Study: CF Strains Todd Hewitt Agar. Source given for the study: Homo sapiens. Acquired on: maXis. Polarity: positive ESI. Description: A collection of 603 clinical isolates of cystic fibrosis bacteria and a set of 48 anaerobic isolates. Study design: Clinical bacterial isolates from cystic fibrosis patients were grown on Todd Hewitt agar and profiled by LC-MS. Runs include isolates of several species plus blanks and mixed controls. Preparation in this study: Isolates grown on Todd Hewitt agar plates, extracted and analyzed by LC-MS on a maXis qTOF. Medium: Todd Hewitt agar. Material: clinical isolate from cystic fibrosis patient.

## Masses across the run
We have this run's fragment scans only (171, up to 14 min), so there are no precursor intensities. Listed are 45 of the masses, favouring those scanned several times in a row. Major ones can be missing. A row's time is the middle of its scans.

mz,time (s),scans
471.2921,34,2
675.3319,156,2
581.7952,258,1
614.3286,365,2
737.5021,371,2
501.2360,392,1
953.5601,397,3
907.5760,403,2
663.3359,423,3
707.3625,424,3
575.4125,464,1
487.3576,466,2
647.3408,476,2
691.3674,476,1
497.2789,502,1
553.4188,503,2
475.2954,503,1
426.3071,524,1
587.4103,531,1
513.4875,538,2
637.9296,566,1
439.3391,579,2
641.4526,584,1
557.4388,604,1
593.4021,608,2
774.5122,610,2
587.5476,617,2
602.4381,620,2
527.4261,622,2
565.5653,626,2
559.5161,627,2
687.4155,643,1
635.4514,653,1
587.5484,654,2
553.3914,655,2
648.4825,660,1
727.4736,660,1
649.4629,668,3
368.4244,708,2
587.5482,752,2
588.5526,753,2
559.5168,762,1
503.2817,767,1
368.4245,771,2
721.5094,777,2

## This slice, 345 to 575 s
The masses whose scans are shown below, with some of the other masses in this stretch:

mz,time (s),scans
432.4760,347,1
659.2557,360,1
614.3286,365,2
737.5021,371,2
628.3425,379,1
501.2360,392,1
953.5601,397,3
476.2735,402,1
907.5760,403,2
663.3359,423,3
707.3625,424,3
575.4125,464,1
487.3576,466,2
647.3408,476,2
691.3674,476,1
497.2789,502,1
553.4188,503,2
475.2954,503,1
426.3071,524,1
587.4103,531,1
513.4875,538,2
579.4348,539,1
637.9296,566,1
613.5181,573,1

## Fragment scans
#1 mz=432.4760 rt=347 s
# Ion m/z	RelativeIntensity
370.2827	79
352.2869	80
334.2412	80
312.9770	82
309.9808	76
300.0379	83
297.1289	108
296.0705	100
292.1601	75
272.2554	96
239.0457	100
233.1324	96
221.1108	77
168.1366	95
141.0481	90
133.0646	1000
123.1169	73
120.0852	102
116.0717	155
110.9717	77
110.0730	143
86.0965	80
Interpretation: Low-mass fragments fit 123.1169 C9H15+, 86.0965 C5H12N+.

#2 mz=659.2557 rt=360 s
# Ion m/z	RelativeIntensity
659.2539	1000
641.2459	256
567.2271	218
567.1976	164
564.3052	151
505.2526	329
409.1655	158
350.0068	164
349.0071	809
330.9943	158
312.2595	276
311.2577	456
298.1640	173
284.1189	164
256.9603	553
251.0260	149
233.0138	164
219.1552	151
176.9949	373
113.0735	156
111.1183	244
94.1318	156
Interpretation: Precursor loses H2O to 641.2459.

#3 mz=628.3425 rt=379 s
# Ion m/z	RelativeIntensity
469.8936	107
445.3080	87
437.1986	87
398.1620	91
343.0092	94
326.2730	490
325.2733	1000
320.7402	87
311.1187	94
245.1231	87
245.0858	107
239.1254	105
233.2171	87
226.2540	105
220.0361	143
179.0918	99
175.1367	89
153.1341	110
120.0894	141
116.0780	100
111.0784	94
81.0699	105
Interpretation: Low-mass fragments fit 81.0699 C6H9+.

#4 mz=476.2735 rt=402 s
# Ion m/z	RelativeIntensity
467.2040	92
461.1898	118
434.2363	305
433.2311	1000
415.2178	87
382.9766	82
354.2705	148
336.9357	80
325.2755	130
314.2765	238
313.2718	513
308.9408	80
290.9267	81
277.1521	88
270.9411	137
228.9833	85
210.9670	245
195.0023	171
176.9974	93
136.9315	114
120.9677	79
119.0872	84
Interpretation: A weak lead: LPE 16:0, C21H44NO7P, [M+Na]+. Confidence 0.52.
Peaks: 120.9677: C2H2O4P+ | 195.0023: C3H9NaO6P+ | 277.1521: C11H27NaO4P+ loss of C10H17NO3 | 313.2718: C19H37O3+ loss of C2H7NNaO4P | 415.2178: C19H37NaO6P+ loss of C2H7NO | 433.2311: C19H39NaO7P+ loss of C2H5N

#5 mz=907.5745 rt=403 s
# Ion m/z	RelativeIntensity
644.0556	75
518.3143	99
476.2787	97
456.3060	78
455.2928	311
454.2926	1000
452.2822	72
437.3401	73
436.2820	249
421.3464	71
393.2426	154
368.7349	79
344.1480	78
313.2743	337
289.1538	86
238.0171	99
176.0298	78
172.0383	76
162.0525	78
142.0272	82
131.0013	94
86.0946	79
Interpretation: Comes out with scan 4, and the two masses fit one molecule, C21H44NO7P, as [M+Na]+ there and [2M+H]+ here. So this ion is probably C42H89N2O14P2+.
Peaks: 172.0383: C10H6NO2+ | 176.0298: C2H11NO6P+

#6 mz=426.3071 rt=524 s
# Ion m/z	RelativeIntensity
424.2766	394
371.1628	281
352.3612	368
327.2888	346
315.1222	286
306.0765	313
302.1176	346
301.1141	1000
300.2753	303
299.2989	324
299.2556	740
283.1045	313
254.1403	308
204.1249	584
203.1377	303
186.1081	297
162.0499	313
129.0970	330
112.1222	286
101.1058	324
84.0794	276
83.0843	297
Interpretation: Low-mass fragments fit 101.1058 C5H13N2+, 84.0794 C5H10N+, 83.0843 C6H11+. Often a marker: 84.0794 (lysine or pipecolate immonium); isomers are possible.

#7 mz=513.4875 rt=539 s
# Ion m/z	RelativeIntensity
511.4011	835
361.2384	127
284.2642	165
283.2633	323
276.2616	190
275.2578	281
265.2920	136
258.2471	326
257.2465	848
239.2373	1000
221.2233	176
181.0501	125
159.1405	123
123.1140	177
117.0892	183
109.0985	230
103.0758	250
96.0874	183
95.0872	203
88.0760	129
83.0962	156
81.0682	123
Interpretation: Tentative composition C32H65O4+. Some main peaks are unassigned, so the spectrum may be mixed.

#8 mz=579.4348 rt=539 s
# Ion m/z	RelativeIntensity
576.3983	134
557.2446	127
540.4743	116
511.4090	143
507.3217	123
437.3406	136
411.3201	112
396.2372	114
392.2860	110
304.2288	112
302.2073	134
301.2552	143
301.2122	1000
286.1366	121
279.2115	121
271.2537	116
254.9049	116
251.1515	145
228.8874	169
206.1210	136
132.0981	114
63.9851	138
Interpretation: Tentative composition C31H60N2NaO6+. Another ion of the same compound would help confirm this. Confidence 0.78.
Peaks: 279.2115: C21H27+ | 302.2073: C17H29NNaO2+ | 396.2372: C19H35NNaO6+ loss of C12H25N

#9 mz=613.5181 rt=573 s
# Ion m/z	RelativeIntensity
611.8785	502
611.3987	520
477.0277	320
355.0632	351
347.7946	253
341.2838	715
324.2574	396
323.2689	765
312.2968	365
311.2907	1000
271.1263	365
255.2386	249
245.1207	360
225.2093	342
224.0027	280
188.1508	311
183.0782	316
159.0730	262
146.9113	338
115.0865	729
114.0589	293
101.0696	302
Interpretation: Low-mass fragments fit 115.0865 C5H11N2O+, 101.0696 C4H9N2O+.

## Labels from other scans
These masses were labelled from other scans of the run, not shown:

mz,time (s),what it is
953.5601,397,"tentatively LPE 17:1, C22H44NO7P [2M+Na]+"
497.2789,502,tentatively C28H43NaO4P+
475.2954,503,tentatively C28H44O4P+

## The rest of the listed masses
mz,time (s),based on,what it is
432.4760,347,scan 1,not assigned
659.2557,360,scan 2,not assigned
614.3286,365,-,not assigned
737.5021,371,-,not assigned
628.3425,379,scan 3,not assigned
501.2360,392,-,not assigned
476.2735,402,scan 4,"tentatively LPE 16:0, C21H44NO7P [M+Na]+"
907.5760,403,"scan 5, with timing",probably [2M+H]+ of the molecule that gives 476.2735 (tentatively LPE 16:0)
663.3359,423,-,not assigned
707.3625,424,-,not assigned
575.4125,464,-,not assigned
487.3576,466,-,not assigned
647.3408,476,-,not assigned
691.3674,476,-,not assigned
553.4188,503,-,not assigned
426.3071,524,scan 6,not assigned
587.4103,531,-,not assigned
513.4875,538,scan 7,tentatively C32H65O4+ (the spectrum may be mixed)
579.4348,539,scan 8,tentatively C31H60N2NaO6+
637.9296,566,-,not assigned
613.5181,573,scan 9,not assigned

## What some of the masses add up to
- At 402 s, 2 masses probably come from one molecule, tentatively LPE 16:0 (C21H44NO7P): 476.2735 [M+Na]+ and 907.5760 [2M+H]+.